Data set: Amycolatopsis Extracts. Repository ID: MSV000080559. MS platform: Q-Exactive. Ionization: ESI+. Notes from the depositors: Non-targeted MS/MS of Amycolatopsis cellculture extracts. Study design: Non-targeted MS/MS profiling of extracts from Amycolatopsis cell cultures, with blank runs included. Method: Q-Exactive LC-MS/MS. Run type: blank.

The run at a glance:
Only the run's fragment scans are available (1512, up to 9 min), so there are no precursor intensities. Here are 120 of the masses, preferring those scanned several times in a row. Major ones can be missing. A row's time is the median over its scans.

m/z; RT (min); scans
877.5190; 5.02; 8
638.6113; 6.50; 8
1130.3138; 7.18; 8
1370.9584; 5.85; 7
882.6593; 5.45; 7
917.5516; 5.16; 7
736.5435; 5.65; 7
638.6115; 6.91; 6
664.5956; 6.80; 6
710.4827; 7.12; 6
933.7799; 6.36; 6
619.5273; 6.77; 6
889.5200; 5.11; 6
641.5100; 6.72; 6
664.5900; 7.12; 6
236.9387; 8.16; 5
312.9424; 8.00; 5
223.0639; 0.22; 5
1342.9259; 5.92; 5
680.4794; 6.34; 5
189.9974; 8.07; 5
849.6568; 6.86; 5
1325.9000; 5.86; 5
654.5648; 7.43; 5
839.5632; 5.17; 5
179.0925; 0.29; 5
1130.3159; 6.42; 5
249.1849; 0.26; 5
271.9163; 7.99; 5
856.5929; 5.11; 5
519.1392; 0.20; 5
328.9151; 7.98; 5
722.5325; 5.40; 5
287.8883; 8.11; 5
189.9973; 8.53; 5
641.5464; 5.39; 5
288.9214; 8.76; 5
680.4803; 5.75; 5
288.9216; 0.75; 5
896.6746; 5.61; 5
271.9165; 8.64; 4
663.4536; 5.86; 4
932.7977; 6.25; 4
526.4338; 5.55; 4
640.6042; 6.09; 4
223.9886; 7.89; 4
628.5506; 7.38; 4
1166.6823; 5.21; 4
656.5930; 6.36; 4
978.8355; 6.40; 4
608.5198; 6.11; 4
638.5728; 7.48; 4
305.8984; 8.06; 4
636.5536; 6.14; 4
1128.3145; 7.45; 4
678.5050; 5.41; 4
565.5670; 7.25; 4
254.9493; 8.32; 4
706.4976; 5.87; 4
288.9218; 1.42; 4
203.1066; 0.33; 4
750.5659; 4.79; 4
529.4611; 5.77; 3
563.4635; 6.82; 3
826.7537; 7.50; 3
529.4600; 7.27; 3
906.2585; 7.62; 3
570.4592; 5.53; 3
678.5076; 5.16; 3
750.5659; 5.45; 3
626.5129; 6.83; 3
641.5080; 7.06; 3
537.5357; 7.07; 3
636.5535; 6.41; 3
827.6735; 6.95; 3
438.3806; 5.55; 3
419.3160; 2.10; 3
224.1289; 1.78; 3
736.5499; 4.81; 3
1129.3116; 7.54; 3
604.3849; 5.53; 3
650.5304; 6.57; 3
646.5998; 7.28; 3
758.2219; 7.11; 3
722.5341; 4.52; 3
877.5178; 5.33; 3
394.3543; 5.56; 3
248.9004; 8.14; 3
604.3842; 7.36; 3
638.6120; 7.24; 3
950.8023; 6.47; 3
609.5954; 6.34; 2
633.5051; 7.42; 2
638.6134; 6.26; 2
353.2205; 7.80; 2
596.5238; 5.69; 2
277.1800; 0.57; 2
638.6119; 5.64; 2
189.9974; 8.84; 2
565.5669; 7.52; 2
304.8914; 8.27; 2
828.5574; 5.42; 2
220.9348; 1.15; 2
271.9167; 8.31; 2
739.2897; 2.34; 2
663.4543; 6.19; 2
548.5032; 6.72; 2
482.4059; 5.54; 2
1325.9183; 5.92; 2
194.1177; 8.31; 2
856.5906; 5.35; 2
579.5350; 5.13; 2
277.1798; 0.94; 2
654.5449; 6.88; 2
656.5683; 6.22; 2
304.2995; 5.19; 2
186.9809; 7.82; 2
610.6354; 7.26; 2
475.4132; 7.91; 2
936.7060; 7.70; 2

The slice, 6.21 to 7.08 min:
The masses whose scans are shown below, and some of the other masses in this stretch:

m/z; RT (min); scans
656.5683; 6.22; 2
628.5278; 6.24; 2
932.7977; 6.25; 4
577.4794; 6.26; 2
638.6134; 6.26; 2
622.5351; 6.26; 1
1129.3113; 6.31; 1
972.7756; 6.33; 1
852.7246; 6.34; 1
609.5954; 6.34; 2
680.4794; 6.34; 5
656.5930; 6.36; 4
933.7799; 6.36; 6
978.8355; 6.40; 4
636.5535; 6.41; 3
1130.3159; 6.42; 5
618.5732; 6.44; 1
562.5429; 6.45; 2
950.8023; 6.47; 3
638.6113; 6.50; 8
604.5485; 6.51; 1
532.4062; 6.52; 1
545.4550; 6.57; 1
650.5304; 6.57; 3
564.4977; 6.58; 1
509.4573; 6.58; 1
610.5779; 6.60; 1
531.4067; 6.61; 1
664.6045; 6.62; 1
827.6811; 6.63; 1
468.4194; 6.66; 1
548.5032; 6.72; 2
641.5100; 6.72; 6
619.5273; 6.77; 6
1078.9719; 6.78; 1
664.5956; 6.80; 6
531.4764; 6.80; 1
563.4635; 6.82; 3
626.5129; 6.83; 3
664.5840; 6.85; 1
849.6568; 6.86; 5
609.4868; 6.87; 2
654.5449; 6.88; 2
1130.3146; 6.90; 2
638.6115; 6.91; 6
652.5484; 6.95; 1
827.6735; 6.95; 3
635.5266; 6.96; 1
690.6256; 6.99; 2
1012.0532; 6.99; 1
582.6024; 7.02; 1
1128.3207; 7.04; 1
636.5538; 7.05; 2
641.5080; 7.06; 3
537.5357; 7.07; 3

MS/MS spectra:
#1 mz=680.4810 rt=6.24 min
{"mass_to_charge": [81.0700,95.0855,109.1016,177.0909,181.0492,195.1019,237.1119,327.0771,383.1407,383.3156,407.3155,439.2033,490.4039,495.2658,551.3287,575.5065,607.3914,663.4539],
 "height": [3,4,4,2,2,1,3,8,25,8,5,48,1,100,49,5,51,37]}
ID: Losses from the precursor: NH3 to 663.4539. Likely Tris(2,4-di-tert-butylphenyl)phosphate, CC(C)(C)c1ccc(OP(=O)(Oc2ccc(C(C)(C)C)cc2C(C)(C)C)Oc2ccc(C(C)(C)C)cc2C(C)(C)C)c(C(C)(C)C)c1 (C42H63O4P, [M+NH4]+). Estimated probability 0.83. Likely class: Organic phosphoric acids and derivatives.
Structure candidates for C42H63O4P [M+NH4]+, most likely first:
- Tris(2,4-di-tert-butylphenyl)phosphate, CC(C)(C)c1ccc(OP(=O)(Oc2ccc(C(C)(C)C)cc2C(C)(C)C)Oc2ccc(C(C)(C)C)cc2C(C)(C)C)c(C(C)(C)C)c1: 0.83
- other: 0.17

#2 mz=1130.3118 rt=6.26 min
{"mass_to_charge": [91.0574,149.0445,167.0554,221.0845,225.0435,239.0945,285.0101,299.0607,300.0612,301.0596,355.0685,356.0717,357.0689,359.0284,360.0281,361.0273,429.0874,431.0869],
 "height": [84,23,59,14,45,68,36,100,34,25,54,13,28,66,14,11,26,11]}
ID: Likely siloxane background ion. Estimated probability 0.95.

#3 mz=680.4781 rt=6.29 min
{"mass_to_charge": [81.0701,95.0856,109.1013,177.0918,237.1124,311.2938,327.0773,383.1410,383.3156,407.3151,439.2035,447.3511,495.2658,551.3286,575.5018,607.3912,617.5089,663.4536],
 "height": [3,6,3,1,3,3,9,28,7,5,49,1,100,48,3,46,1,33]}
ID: Losses from the precursor: NH3 to 663.4536. Likely Tris(2,4-di-tert-butylphenyl)phosphate, CC(C)(C)c1ccc(OP(=O)(Oc2ccc(C(C)(C)C)cc2C(C)(C)C)Oc2ccc(C(C)(C)C)cc2C(C)(C)C)c(C(C)(C)C)c1 (C42H63O4P, [M+NH4]+). Estimated probability 0.83.
Structure candidates for C42H63O4P [M+NH4]+, most likely first:
- Tris(2,4-di-tert-butylphenyl)phosphate, CC(C)(C)c1ccc(OP(=O)(Oc2ccc(C(C)(C)C)cc2C(C)(C)C)Oc2ccc(C(C)(C)C)cc2C(C)(C)C)c(C(C)(C)C)c1: 0.83
- other: 0.17

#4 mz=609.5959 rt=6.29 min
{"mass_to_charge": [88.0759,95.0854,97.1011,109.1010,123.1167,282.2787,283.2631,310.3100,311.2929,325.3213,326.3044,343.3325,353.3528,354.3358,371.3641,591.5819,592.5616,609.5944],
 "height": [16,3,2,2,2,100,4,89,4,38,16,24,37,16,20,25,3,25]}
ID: C38H77N2O3+; most likely C38H76N2O3 as [M+H]+. No structure assigned. Estimated probability 0.99.

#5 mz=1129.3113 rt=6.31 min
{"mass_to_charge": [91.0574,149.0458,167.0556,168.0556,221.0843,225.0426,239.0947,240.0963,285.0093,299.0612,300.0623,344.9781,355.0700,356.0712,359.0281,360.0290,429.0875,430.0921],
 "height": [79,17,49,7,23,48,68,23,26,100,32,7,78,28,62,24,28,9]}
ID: Likely siloxane background ion. Estimated probability 0.95.

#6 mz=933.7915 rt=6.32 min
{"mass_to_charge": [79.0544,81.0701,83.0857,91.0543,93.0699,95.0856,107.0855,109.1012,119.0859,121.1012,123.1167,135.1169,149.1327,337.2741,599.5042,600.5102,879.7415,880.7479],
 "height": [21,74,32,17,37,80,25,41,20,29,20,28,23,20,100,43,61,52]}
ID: Best ion formula, uncertain: C57H106NO8+. What was isolated is the M+1 isotope of that ion. Estimated probability 0.54.

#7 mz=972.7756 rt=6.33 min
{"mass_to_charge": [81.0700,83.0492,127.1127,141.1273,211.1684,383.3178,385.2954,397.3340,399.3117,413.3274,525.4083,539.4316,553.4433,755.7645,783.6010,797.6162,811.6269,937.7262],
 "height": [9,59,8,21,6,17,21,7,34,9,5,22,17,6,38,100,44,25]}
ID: Low-mass fragments fit 127.1127 C8H15O+, 81.0700 C6H9+. Formula: undetermined. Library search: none.

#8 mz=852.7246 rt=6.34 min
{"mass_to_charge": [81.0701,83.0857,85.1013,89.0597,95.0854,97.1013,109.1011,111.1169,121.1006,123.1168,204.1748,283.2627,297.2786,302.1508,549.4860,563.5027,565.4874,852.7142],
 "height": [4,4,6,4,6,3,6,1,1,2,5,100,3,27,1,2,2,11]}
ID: Low-mass fragments fit 109.1011 C8H13+, 95.0854 C7H11+, 85.1013 C6H13+. Formula: undetermined. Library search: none.

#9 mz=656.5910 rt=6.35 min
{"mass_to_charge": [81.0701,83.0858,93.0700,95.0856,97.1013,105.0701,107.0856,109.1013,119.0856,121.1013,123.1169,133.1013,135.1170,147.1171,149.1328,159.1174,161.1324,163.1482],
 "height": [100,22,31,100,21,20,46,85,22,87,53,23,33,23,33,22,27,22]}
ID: Low-mass fragments fit 123.1169 C9H15+, 121.1013 C9H13+, 109.1013 C8H13+, 95.0856 C7H11+, 81.0701 C6H9+. Formula: undetermined. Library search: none.

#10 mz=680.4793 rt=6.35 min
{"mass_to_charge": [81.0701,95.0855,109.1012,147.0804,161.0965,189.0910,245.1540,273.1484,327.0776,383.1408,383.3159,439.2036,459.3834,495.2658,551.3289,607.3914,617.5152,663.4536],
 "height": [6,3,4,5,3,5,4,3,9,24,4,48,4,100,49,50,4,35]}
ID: Losses from the precursor: NH3 to 663.4536. Likely Tris(2,4-di-tert-butylphenyl)phosphate, CC(C)(C)c1ccc(OP(=O)(Oc2ccc(C(C)(C)C)cc2C(C)(C)C)Oc2ccc(C(C)(C)C)cc2C(C)(C)C)c(C(C)(C)C)c1 (C42H63O4P, [M+NH4]+). Estimated probability 0.82.
Structure candidates for C42H63O4P [M+NH4]+, most likely first:
- Tris(2,4-di-tert-butylphenyl)phosphate, CC(C)(C)c1ccc(OP(=O)(Oc2ccc(C(C)(C)C)cc2C(C)(C)C)Oc2ccc(C(C)(C)C)cc2C(C)(C)C)c(C(C)(C)C)c1: 0.82
- other: 0.18

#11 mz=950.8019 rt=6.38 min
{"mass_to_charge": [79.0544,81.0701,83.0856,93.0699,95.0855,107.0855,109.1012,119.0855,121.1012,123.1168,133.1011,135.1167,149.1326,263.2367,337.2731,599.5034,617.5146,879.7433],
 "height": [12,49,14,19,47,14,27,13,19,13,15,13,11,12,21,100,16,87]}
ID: Best ion formula, uncertain: C57H108NO9+. Estimated probability 0.75.

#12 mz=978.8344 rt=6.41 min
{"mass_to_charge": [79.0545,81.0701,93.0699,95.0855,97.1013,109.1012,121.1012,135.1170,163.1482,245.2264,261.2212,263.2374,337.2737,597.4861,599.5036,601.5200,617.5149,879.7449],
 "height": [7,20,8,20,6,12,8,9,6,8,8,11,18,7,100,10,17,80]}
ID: Low-mass fragments fit 135.1170 C10H15+, 121.1012 C9H13+, 109.1012 C8H13+, 95.0855 C7H11+, 81.0701 C6H9+. Formula: undetermined. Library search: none.

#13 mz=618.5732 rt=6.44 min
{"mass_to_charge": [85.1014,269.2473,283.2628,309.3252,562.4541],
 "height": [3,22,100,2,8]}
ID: Candidate ion formulas, none certain: C36H76NO6+ 0.09. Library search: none.

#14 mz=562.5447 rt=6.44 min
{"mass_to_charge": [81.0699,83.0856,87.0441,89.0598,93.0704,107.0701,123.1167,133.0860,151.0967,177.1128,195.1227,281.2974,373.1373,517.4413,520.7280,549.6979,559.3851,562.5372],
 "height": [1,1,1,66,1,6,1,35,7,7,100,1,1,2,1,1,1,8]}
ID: Low-mass fragments fit 107.0701 C4H11O3+, 89.0598 C4H9O2+. Often a marker: 89.0598 (polyethylene glycol unit); isomers are possible. Formula: undetermined. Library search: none.

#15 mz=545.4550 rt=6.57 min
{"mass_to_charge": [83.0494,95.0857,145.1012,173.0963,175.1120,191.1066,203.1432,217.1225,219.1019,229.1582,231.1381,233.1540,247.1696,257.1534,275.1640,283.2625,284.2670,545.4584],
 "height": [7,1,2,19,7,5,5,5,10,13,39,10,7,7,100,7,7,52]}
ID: Fragment formulas: 275.1640 C17H23O3+, 231.1381 C15H19O2+. Best ion formula, uncertain: C35H61O4+. Estimated probability 0.81.

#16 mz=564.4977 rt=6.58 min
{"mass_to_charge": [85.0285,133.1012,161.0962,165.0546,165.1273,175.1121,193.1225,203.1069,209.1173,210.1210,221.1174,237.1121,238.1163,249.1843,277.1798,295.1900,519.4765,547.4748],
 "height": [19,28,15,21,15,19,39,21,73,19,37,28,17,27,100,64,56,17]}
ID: Fragments: 519.4765 C34H63O3+, 295.1900 C17H27O4+, 277.1798 C17H25O3+, 221.1174 C13H17O3+, 209.1173 C12H17O3+, 193.1225 C12H17O2+. C35H66NO4+; most likely C35H62O4 as [M+NH4]+. No structure assigned. Estimated probability 0.96.

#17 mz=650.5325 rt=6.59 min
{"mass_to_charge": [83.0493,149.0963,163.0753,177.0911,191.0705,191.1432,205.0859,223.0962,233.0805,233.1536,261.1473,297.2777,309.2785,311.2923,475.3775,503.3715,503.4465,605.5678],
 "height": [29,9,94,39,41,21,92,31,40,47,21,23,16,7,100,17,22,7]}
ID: Candidate ion formulas, none certain: C34H72N3O8+ 0.18; C39H72NO6+ 0.09. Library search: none.

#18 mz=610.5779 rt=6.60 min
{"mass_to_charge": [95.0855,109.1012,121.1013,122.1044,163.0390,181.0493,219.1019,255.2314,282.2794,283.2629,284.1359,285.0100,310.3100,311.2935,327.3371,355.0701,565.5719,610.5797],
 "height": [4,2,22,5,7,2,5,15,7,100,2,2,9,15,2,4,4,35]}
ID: Ion formula C38H76NO4+; adduct and structure open. Estimated probability 0.95.
Structure candidates for C38H76NO4 [M]+, most likely first:
- bis(2-hexadecanoyloxyethyl)-dimethylazanium, CCCCCCCCCCCCCCCC(=O)OCC[N+](C)(C)CCOC(=O)CCCCCCCCCCCCCCC: 0.18
- other: 0.82

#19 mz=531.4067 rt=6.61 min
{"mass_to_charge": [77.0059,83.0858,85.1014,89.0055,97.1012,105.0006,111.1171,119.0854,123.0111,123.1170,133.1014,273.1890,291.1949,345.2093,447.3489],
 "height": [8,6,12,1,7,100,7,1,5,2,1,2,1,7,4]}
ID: Fragments: 345.2093 C18H33O4S+, 111.1171 C8H15+, 105.0006 C3H5O2S+, 97.1012 C7H13+, 85.1014 C6H13+, 77.0059 C2H5OS+. C30H59O5S+; most likely C30H58O5S as [M+H]+. No structure assigned. Estimated probability 0.97.
Structure candidates for C30H58O5S [M+H]+, most likely first:
- Didodecyl 3,3'-sulphinylbispropionate, CCCCCCCCCCCCOC(=O)CC[S+]([O-])CCC(=O)OCCCCCCCCCCCC: 0.44
- CCCCCCCCCCCCOC(=O)CCSCCC(=O)OCCCCCCC(O)CCCCC: 0.04
- CCCCCCCCCCCCOC(=O)CCSCC(O)C(=O)OCCCCCCCCCCCC: 0.03
- CCCCCCCCCCCCOC(=O)CCSCCC(=O)OCCCCCCCCCCCCO (in silico): 0.03
- other: 0.46

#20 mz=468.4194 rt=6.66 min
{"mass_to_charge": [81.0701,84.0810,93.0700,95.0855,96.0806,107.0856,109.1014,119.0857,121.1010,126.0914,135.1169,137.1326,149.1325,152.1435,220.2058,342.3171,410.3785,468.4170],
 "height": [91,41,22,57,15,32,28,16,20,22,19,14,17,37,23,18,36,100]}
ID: Peaks explained: 152.1435 C10H18N+, 95.0855 C7H11+, 84.0810 C5H10N+, 81.0701 C6H9+. C32H54NO+; most likely C32H53NO as [M+H]+. No structure assigned. Estimated probability 0.86. Likely class: Prenol lipids.

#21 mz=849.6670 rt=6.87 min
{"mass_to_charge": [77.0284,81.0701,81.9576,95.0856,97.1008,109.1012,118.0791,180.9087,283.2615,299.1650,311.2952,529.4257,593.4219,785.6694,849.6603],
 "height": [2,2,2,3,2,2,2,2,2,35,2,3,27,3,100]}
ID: Low-mass fragments fit 109.1012 C8H13+, 97.1008 C7H13+, 95.0856 C7H11+, 81.0701 C6H9+. Formula: undetermined. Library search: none.

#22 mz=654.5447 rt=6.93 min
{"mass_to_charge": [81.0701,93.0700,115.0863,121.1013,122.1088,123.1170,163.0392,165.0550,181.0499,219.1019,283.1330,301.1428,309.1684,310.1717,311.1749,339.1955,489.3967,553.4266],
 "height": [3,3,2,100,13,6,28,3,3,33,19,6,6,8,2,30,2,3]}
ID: Low-mass fragments fit 123.1170 C9H15+, 121.1013 C9H13+. Formula: undetermined. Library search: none.

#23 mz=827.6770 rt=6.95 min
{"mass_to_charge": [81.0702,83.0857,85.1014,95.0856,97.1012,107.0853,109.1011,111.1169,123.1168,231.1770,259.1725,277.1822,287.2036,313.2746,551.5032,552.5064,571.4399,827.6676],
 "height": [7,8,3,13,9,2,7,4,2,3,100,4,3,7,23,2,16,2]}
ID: Low-mass fragments fit 109.1011 C8H13+, 97.1012 C7H13+, 95.0856 C7H11+, 83.0857 C6H11+, 81.0702 C6H9+. Formula: undetermined. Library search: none.

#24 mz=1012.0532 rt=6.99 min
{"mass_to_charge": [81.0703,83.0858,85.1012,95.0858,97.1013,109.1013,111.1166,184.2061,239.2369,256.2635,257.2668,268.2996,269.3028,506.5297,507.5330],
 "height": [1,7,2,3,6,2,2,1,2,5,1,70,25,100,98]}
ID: Assigned product ions: 506.5297 C34H68NO+, 268.2996 C18H38N+, 83.0858 C6H11+. Ion formula C68H135N2O2+; adduct and structure open. Estimated probability 0.93.

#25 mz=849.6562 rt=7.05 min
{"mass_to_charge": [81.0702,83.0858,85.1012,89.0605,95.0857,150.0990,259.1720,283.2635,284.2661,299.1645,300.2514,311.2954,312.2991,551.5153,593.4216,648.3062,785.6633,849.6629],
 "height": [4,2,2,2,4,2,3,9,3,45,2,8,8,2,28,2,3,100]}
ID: Low-mass fragments fit 95.0857 C7H11+, 83.0858 C6H11+, 81.0702 C6H9+. Formula: undetermined. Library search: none.

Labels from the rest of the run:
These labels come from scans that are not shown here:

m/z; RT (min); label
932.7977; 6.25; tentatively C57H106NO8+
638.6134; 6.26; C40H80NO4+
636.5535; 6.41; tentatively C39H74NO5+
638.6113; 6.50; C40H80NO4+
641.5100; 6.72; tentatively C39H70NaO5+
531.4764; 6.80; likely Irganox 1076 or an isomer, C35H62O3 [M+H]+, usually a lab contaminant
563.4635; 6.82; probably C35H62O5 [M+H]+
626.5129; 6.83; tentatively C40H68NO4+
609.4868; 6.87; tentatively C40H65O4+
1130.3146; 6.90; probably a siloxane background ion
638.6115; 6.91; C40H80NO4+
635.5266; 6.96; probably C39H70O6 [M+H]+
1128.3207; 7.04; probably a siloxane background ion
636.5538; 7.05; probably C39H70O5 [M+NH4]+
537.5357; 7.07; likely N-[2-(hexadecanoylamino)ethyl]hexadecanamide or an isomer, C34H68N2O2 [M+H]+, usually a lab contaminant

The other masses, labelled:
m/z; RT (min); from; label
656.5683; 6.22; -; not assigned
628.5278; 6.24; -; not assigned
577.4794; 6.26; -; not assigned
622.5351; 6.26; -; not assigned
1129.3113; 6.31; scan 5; probably a siloxane background ion
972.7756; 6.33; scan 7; not assigned
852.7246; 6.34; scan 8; not assigned
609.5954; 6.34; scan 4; probably C38H76N2O3 [M+H]+
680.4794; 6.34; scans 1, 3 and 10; likely Tris(2,4-di-tert-butylphenyl)phosphate, C42H63O4P [M+NH4]+, usually a lab contaminant
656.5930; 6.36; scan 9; not assigned
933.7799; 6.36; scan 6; perhaps an isotope peak of C57H106NO8+
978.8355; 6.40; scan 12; not assigned
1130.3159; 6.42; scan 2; probably a siloxane background ion
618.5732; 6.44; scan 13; not assigned
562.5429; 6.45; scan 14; not assigned
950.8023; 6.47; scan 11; tentatively C57H108NO9+
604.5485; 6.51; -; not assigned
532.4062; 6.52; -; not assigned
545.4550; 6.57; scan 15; tentatively C35H61O4+
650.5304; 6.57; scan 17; not assigned
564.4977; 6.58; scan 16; probably C35H62O4 [M+NH4]+
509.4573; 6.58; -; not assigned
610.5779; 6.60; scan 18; C38H76NO4+
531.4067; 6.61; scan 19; probably C30H58O5S [M+H]+
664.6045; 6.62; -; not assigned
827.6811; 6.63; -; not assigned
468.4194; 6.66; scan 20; probably C32H53NO [M+H]+
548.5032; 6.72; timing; probably [M+NH4]+ of the molecule that gives 531.4764 (likely Irganox 1076 or an isomer), usually a lab contaminant
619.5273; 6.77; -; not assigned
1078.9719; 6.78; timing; probably [2M+NH4]+ of the molecule that gives 531.4764 (likely Irganox 1076 or an isomer), usually a lab contaminant
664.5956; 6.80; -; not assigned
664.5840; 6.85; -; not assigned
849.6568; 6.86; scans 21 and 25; not assigned
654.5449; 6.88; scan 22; not assigned
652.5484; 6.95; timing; probably [M+NH4]+ of the molecule that gives 635.5266 (C39H70O6)
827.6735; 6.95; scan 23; not assigned
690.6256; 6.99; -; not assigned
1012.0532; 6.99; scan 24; C68H135N2O2+
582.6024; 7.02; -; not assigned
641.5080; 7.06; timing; probably [M+Na]+ of the molecule that gives 636.5538 (C39H70O5)

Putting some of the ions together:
- At 6.80 min, 3 masses probably come from one molecule, likely Irganox 1076 or an isomer (C35H62O3), usually a lab contaminant: 531.4764 [M+H]+, 548.5032 [M+NH4]+ and 1078.9719 [2M+NH4]+.
- At 6.96 min, 2 masses probably come from one molecule, C39H70O6: 635.5266 [M+H]+ and 652.5484 [M+NH4]+.
- At 7.05 min, 2 masses probably come from one molecule, C39H70O5: 636.5538 [M+NH4]+ and 641.5080 [M+Na]+.